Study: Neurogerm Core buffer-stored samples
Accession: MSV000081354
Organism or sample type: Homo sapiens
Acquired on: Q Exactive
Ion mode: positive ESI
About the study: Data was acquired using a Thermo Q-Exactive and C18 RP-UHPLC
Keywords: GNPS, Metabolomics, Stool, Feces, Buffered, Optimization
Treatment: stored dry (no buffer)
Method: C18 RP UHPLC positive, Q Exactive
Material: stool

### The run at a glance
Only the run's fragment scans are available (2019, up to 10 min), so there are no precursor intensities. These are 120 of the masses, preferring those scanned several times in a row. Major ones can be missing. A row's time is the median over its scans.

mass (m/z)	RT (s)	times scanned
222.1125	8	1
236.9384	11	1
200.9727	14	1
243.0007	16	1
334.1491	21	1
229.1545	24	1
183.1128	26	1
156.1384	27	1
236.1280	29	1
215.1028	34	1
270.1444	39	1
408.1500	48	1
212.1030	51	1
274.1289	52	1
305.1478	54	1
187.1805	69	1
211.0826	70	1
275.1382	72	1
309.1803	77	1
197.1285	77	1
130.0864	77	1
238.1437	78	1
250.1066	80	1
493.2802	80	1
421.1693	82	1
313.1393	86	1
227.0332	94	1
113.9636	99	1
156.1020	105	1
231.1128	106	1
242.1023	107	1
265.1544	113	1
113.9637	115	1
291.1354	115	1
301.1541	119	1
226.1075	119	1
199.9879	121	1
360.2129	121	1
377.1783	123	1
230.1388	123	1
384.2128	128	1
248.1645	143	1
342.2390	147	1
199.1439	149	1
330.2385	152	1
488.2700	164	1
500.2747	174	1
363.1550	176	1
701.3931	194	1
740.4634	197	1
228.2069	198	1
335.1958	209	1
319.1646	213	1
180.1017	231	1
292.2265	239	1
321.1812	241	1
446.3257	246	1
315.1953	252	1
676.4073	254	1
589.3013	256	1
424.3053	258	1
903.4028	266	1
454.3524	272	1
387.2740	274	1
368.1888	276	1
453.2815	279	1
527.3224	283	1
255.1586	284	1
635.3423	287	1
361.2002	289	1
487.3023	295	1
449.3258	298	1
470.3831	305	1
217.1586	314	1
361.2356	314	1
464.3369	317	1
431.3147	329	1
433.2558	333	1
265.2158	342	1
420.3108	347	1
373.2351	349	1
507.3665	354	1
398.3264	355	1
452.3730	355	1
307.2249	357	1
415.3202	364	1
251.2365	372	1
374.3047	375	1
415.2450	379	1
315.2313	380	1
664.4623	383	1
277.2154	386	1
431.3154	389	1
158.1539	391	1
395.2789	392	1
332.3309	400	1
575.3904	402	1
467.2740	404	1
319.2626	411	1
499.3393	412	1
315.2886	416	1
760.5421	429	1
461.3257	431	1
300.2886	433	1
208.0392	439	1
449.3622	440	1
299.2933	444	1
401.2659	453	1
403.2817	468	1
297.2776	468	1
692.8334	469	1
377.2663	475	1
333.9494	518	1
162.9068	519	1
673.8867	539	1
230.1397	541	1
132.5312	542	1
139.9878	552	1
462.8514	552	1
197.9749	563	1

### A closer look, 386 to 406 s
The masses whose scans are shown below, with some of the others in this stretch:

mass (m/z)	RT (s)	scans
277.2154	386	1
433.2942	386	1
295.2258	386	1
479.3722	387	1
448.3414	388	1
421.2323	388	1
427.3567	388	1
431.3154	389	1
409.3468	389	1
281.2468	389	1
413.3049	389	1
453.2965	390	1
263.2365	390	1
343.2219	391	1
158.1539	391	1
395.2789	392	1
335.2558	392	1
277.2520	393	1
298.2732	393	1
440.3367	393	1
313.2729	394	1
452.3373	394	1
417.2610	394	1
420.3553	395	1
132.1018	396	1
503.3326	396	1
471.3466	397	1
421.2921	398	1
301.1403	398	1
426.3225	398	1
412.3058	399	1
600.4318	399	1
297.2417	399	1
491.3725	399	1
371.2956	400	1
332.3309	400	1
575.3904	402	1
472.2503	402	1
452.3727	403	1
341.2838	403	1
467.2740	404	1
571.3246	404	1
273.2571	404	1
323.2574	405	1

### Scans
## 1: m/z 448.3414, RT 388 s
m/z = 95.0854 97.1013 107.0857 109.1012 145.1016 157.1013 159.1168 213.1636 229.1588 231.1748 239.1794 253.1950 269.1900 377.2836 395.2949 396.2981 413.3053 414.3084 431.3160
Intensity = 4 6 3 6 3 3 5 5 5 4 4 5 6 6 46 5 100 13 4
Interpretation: [M+NH4]+ of C27H42O4; a weak lead is CC(CCCC(C)C1CCC2C3C(O)CC4=CC(=O)CCC4(C)C3CCC12C)C(=O)O or something close to it. Class: Steroids and steroid derivatives.
Ranked candidates for C27H42O4 [M+NH4]+: CC(CCCC(C)C1CCC2C3C(O)CC4=CC(=O)CCC4(C)C3CCC12C)C(=O)O (0.27); other (0.73)
Peaks: 95.0854: C7H11+; 97.1013: C7H13+; 109.1012: C8H13+; 159.1168: C12H15+; 213.1636: C16H21+; 229.1588: C16H21O+; 377.2836: C27H37O+; 395.2949: C27H39O2+ (loss of 2 H2O + NH3); 413.3053: C27H41O3+ (loss of H2O + NH3)

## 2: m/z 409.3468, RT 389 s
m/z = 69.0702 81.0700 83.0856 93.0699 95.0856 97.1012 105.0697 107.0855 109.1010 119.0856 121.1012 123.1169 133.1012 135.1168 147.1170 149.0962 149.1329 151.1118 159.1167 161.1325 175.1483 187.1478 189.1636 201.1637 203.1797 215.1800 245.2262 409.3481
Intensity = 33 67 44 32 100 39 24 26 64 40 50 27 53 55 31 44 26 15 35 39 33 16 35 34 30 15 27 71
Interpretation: Tentative composition C29H45O+.
Peaks: 69.0702: C5H9+; 81.0700: C6H9+; 83.0856: C6H11+; 93.0699: C7H9+; 95.0856: C7H11+; 97.1012: C7H13+; 105.0697: C8H9+; 107.0855: C8H11+; 109.1010: C8H13+; 119.0856: C9H11+; 121.1012: C9H13+; 123.1169: C9H15+; 133.1012: C10H13+; 135.1168: C10H15+; 147.1170: C11H15+; 149.0962: C10H13O+; 149.1329: C11H17+; 151.1118: C10H15O+; 159.1167: C12H15+; 161.1325: C12H17+; 175.1483: C13H19+; 187.1478: C14H19+; 189.1636: C14H21+; 201.1637: C15H21+; 203.1797: C15H23+; 215.1800: C16H23+; 245.2262: C18H29+; 409.3481: precursor

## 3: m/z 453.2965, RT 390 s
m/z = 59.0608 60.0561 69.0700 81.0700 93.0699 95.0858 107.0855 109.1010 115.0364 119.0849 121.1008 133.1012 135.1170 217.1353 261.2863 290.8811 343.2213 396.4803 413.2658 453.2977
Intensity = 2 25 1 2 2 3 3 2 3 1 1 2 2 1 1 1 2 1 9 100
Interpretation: Appears at about the same time as scan 1, and the two masses fit one molecule, C27H42O4, as [M+NH4]+ there and [M+Na]+ here. [M+Na]+ of C27H42O4; a weak lead is CC(CCCC(C)C1CCC2C3C(O)CC4=CC(=O)CCC4(C)C3CCC12C)C(=O)O or something close to it. Class: Steroids and steroid derivatives. This ion alone may not settle the call.
Peaks: 69.0700: C5H9+; 81.0700: C6H9+; 93.0699: C7H9+; 95.0858: C7H11+; 107.0855: C8H11+; 109.1010: C8H13+; 115.0364: C3H8NaO3+; 119.0849: C9H11+; 121.1008: C9H13+; 133.1012: C10H13+; 135.1170: C10H15+; 413.2658: C24H38NaO4+ (loss of C3H4); 453.2977: precursor

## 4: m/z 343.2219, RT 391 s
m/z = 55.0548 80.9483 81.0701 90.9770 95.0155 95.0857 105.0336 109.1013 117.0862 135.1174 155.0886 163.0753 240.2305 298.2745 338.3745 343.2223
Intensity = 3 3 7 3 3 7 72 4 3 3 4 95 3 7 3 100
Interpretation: Tentative formulas, best first: C17H31N2O5+, score 0.49. Fragments with one fitting formula: 95.0857 C7H11+, 81.0701 C6H9+.

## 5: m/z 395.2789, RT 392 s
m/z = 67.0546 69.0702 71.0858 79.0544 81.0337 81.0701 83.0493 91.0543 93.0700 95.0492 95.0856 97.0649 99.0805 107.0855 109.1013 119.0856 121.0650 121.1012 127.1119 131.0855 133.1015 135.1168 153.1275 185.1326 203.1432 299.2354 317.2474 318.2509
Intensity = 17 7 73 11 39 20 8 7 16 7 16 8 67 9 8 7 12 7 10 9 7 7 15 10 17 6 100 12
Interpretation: Likely formula C23H38O5 ([M+H]+, ion C23H39O5+). This ion alone may not settle the call.
Peaks: 67.0546: C5H7+; 69.0702: C5H9+; 71.0858: C5H11+; 79.0544: C6H7+; 81.0337: C5H5O+; 81.0701: C6H9+; 83.0493: C5H7O+; 91.0543: C7H7+; 93.0700: C7H9+; 95.0492: C6H7O+; 95.0856: C7H11+; 97.0649: C6H9O+; 99.0805: C6H11O+; 107.0855: C8H11+; 109.1013: C8H13+; 119.0856: C9H11+; 121.0650: C8H9O+; 121.1012: C9H13+; 127.1119: C8H15O+; 131.0855: C10H11+; 133.1015: C10H13+; 135.1168: C10H15+; 153.1275: C10H17O+; 185.1326: C14H17+; 203.1432: C14H19O+; 299.2354: C21H31O+; 317.2474: C21H33O2+ (loss of C2H6O3)

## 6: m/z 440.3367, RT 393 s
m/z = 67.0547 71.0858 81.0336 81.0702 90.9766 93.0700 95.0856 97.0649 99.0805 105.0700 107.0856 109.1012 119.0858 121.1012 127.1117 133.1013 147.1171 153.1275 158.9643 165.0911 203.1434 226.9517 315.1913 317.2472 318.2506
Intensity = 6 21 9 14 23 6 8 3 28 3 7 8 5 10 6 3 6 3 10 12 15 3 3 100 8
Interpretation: Fragments with one fitting formula: 147.1171 C11H15+, 121.1012 C9H13+, 119.0858 C9H11+, 109.1012 C8H13+, 107.0856 C8H11+, 95.0856 C7H11+, 93.0700 C7H9+, 81.0702 C6H9+, 81.0336 C5H5O+, 71.0858 C5H11+, 67.0547 C5H7+.

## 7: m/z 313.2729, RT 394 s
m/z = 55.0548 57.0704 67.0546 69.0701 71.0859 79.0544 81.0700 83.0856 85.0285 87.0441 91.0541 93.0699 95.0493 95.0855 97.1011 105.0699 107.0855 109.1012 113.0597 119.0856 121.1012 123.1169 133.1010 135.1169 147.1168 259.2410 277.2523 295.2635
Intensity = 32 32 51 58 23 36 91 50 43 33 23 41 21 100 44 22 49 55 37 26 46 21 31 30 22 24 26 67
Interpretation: Likely formula C19H36O3 ([M+H]+, ion C19H37O3+). Class: Fatty Acyls.
Peaks: 55.0548: C4H7+; 57.0704: C4H9+; 67.0546: C5H7+; 69.0701: C5H9+; 71.0859: C5H11+; 79.0544: C6H7+; 81.0700: C6H9+; 83.0856: C6H11+; 85.0285: C4H5O2+; 87.0441: C4H7O2+; 91.0541: C7H7+; 93.0699: C7H9+; 95.0493: C6H7O+; 95.0855: C7H11+; 97.1011: C7H13+; 105.0699: C8H9+; 107.0855: C8H11+; 109.1012: C8H13+; 113.0597: C6H9O2+; 119.0856: C9H11+; 121.1012: C9H13+; 123.1169: C9H15+; 133.1010: C10H13+; 135.1169: C10H15+; 147.1168: C11H15+; 259.2410: C19H31+ (loss of 3 H2O); 277.2523: C19H33O+ (loss of 2 H2O); 295.2635: C19H35O2+ (loss of H2O)

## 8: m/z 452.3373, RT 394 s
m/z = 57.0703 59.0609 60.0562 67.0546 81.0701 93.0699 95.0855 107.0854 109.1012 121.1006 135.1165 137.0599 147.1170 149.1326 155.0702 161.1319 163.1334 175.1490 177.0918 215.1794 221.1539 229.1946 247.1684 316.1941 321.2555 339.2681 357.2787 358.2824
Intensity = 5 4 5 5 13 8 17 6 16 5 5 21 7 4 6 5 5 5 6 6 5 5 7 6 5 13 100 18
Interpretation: [M+NH4]+ of C26H42O5; a weak lead is CC(=O)OC1CC2CC(O)CCC2(C)C2CCC3(C)C(C(C)CCC(=O)O)CCC3C12 or something close to it. Class: Steroids and steroid derivatives.
Ranked candidates for C26H42O5 [M+NH4]+: CC(=O)OC1CC2CC(O)CCC2(C)C2CCC3(C)C(C(C)CCC(=O)O)CCC3C12 (0.09); CC(=O)OC1CCC2(C)C3CCC4(C)C(C(C)CCC(=O)O)CCC4C3CCC2(O)C1 (0.05); CC(=O)OC1CCC2(C)C(C1)CC(O)C1C2CCC2(C)C(C(C)CCC(=O)O)CCC12 (0.04); CC(=O)OC1CCC2(C)C(C1)C(O)CC1C3CCC(C(C)CCC(=O)O)C3(C)CCC12 (in silico) (0.03); other (0.79)
Peaks: 57.0703: C4H9+; 67.0546: C5H7+; 81.0701: C6H9+; 93.0699: C7H9+; 95.0855: C7H11+; 107.0854: C8H11+; 109.1012: C8H13+; 121.1006: C9H13+; 135.1165: C10H15+; 137.0599: C8H9O2+; 147.1170: C11H15+; 149.1326: C11H17+; 155.0702: C8H11O3+; 161.1319: C12H17+; 163.1334: C8H19O3+; 175.1490: C13H19+; 177.0918: C11H13O2+; 215.1794: C16H23+; 221.1539: C14H21O2+; 229.1946: C17H25+; 247.1684: C16H23O2+; 339.2681: C24H35O+; 357.2787: C24H37O2+

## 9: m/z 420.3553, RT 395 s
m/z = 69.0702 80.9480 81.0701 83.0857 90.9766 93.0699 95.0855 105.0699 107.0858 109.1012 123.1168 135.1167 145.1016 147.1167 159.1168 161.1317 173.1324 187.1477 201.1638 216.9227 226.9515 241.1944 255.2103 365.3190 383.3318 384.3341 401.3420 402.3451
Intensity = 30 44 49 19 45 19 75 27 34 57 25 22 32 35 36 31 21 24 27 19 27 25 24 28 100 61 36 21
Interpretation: Tentative composition C27H47O3+. What was isolated is the M+1 isotope of that ion.

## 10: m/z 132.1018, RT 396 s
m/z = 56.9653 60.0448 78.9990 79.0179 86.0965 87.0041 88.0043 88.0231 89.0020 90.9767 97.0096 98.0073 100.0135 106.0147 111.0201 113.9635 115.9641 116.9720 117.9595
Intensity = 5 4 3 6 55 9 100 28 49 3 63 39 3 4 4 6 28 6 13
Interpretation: The ion is C6H14NO2+. Some main peaks are unassigned, so the spectrum may be mixed.

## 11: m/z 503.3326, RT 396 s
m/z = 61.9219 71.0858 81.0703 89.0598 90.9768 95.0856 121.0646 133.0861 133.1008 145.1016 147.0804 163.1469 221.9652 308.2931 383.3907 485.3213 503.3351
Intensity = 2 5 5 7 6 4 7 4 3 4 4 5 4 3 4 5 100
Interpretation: Tentative composition C28H48NaO6+. This ion alone may not settle the call.
Peaks: 71.0858: C5H11+; 81.0703: C6H9+; 95.0856: C7H11+; 121.0646: C8H9O+; 133.1008: C10H13+; 145.1016: C11H13+; 147.0804: C10H11O+; 485.3213: C28H46NaO5+ (loss of H2O); 503.3351: precursor

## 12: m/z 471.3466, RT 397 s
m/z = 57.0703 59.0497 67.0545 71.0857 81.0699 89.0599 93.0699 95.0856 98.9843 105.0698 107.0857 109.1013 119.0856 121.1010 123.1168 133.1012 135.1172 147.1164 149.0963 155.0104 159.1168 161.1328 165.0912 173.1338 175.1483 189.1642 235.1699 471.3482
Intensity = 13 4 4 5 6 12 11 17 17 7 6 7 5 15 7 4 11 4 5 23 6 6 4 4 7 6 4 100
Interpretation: The ion is C30H47O4+.
Peaks: 57.0703: C4H9+; 59.0497: C3H7O+; 67.0545: C5H7+; 71.0857: C5H11+; 81.0699: C6H9+; 93.0699: C7H9+; 95.0856: C7H11+; 105.0698: C8H9+; 107.0857: C8H11+; 109.1013: C8H13+; 119.0856: C9H11+; 121.1010: C9H13+; 123.1168: C9H15+; 133.1012: C10H13+; 135.1172: C10H15+; 147.1164: C11H15+; 149.0963: C10H13O+; 159.1168: C12H15+; 161.1328: C12H17+; 165.0912: C10H13O2+; 175.1483: C13H19+; 189.1642: C14H21+; 235.1699: C15H23O2+; 471.3482: precursor

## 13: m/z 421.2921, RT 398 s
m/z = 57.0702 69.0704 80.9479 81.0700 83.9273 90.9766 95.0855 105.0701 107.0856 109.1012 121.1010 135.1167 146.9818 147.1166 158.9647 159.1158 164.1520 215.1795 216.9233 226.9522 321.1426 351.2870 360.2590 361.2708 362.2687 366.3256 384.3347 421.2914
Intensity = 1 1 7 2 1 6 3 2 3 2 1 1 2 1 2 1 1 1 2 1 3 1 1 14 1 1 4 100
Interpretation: Losses from the precursor: C2H4O2 to 361.2708. Fragments with one fitting formula: 147.1166 C11H15+, 135.1167 C10H15+, 121.1010 C9H13+, 109.1012 C8H13+, 107.0856 C8H11+, 105.0701 C8H9+, 95.0855 C7H11+, 81.0700 C6H9+, 69.0704 C5H9+, 57.0702 C4H9+.

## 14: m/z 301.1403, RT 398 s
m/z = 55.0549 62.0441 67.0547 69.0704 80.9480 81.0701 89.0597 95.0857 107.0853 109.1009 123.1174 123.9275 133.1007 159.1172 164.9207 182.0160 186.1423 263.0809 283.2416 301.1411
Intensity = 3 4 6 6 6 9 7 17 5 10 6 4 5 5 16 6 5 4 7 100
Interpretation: Tentative composition C16H22NaO4+.
Peaks: 55.0549: C4H7+; 67.0547: C5H7+; 69.0704: C5H9+; 81.0701: C6H9+; 95.0857: C7H11+; 107.0853: C8H11+; 109.1009: C8H13+; 123.1174: C9H15+; 133.1007: C10H13+; 159.1172: C12H15+; 301.1411: precursor

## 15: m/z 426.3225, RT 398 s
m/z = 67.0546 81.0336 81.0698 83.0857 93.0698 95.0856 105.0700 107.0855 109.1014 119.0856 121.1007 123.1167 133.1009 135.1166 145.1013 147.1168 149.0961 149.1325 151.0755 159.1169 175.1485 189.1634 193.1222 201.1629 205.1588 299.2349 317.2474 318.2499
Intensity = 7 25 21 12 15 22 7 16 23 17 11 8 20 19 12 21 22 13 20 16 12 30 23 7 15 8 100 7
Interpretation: Tentative composition C24H44NO5+.
Peaks: 67.0546: C5H7+; 81.0336: C5H5O+; 81.0698: C6H9+; 83.0857: C6H11+; 93.0698: C7H9+; 95.0856: C7H11+; 105.0700: C8H9+; 107.0855: C8H11+; 109.1014: C8H13+; 119.0856: C9H11+; 121.1007: C9H13+; 123.1167: C9H15+; 133.1009: C10H13+; 135.1166: C10H15+; 145.1013: C11H13+; 147.1168: C11H15+; 149.0961: C10H13O+; 149.1325: C11H17+; 151.0755: C9H11O2+; 159.1169: C12H15+; 175.1485: C13H19+; 189.1634: C14H21+; 193.1222: C12H17O2+; 201.1629: C15H21+; 205.1588: C14H21O+; 317.2474: C21H33O2+

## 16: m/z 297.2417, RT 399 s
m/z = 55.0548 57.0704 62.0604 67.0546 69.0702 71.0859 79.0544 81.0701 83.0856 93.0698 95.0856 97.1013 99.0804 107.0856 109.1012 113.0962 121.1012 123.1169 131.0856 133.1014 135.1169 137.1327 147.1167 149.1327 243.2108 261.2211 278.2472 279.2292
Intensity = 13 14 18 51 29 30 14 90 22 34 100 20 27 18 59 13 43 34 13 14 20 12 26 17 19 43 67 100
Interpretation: Tentatively the lipid FA 18:2;O (C18H32O3, [M+H]+).
Peaks: 55.0548: C4H7+; 57.0704: C4H9+; 67.0546: C5H7+; 69.0702: C5H9+; 71.0859: C5H11+; 79.0544: C6H7+; 81.0701: C6H9+; 83.0856: C6H11+; 93.0698: C7H9+; 95.0856: C7H11+; 97.1013: C7H13+; 99.0804: C6H11O+; 107.0856: C8H11+; 109.1012: C8H13+; 113.0962: C7H13O+; 121.1012: C9H13+; 123.1169: C9H15+; 131.0856: C10H11+; 133.1014: C10H13+; 135.1169: C10H15+; 137.1327: C10H17+; 147.1167: C11H15+; 149.1327: C11H17+; 243.2108: C18H27+ (loss of 3 H2O); 261.2211: C18H29O+ (loss of 2 H2O)

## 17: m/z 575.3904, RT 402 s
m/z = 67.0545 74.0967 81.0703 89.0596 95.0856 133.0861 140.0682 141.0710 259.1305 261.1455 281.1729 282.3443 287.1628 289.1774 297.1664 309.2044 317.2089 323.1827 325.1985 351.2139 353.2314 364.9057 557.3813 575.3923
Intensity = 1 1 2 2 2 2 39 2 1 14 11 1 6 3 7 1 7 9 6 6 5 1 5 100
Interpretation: Losses from the precursor: H2O to 557.3813. Fragments with one fitting formula: 95.0856 C7H11+, 89.0596 C4H9O2+, 81.0703 C6H9+.

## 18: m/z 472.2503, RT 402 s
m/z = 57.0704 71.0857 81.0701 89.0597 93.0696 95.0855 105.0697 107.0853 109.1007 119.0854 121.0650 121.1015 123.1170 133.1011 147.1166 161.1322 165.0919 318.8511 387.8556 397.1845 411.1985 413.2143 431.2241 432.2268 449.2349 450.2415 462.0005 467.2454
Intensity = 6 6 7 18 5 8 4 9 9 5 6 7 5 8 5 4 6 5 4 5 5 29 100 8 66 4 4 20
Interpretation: Fragments with one fitting formula: 165.0919 C10H13O2+, 147.1166 C11H15+, 133.1011 C10H13+, 123.1170 C9H15+, 121.1015 C9H13+, 121.0650 C8H9O+, 109.1007 C8H13+, 107.0853 C8H11+, 95.0855 C7H11+, 93.0696 C7H9+, 89.0597 C4H9O2+, 81.0701 C6H9+, 71.0857 C5H11+, 57.0704 C4H9+. Commonly read as 89.0597 (polyethylene glycol unit), though other structures fit.

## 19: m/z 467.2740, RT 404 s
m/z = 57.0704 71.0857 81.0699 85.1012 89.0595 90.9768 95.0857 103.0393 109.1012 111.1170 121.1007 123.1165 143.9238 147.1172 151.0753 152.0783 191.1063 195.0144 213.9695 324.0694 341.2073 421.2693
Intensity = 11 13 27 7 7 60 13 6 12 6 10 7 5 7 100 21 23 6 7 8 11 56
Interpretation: Losses from the precursor: CH2O2 to 421.2693. Fragments with one fitting formula: 147.1172 C11H15+, 123.1165 C9H15+, 121.1007 C9H13+, 111.1170 C8H15+, 109.1012 C8H13+, 103.0393 C4H7O3+, 95.0857 C7H11+, 89.0595 C4H9O2+, 85.1012 C6H13+, 81.0699 C6H9+, 71.0857 C5H11+, 57.0704 C4H9+.

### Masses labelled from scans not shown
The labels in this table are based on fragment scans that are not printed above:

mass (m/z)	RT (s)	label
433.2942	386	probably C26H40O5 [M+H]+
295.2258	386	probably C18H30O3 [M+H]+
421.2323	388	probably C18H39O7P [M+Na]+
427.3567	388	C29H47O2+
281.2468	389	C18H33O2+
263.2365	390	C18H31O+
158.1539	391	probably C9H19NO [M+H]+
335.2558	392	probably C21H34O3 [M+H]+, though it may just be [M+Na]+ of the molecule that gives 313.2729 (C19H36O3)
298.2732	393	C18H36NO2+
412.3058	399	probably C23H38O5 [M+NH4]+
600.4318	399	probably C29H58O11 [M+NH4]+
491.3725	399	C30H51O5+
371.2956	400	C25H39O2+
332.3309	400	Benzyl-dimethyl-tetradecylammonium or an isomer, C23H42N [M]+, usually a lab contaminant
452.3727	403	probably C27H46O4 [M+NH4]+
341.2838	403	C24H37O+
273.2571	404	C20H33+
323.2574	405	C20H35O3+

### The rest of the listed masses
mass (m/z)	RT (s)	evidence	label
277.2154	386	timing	probably [M+H-H2O]+ of the molecule that gives 295.2258 (C18H30O3)
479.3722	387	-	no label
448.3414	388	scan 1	tentatively CC(CCCC(C)C1CCC2C3C(O)CC4=CC(=O)CCC4(C)C3CCC12C)C(=O)O or an isomer, C27H42O4 [M+NH4]+
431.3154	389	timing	probably [M+H]+ of the molecule that gives 448.3414 (C27H42O4)
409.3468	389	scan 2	tentatively C29H45O+
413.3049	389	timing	probably [M+H-H2O]+ of the molecule that gives 448.3414 (C27H42O4)
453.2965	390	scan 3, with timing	probably [M+Na]+ of the molecule that gives 448.3414 (C27H42O4)
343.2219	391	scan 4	no label
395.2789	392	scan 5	probably C23H38O5 [M+H]+
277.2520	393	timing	probably [M+H-2H2O]+ of the molecule that gives 313.2729 (C19H36O3)
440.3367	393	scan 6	no label
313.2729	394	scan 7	probably C19H36O3 [M+H]+
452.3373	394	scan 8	tentatively CC(=O)OC1CC2CC(O)CCC2(C)C2CCC3(C)C(C(C)CCC(=O)O)CCC3C12 or an isomer, C26H42O5 [M+NH4]+
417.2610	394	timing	probably [M+Na]+ of the molecule that gives 395.2789 (C23H38O5)
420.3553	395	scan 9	perhaps an isotope peak of C27H47O3+
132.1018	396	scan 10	probably C6H14NO2+ (the spectrum may be mixed)
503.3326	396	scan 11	tentatively C28H48NaO6+
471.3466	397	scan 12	C30H47O4+
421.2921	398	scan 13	no label
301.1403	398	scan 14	tentatively C16H22NaO4+
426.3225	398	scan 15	tentatively C24H44NO5+
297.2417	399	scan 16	tentatively FA 18:2;O, C18H32O3 [M+H]+
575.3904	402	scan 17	no label
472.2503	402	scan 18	no label
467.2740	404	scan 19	no label
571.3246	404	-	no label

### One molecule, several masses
- At 386 s, 2 masses probably come from one molecule, C18H30O3: 295.2258 [M+H]+ and 277.2154 [M+H-H2O]+.
- At 388 s, 4 masses probably come from one molecule, tentatively CC(CCCC(C)C1CCC2C3C(O)CC4=CC(=O)CCC4(C)C3CCC12C)C(=O)O or an isomer (C27H42O4): 448.3414 [M+NH4]+, 431.3154 [M+H]+, 453.2965 [M+Na]+ and 413.3049 [M+H-H2O]+.
- At 392 s, 2 masses probably come from one molecule, C23H38O5: 395.2789 [M+H]+ and 417.2610 [M+Na]+.
- At 394 s, 2 masses probably come from one molecule, C19H36O3: 313.2729 [M+H]+ and 277.2520 [M+H-2H2O]+.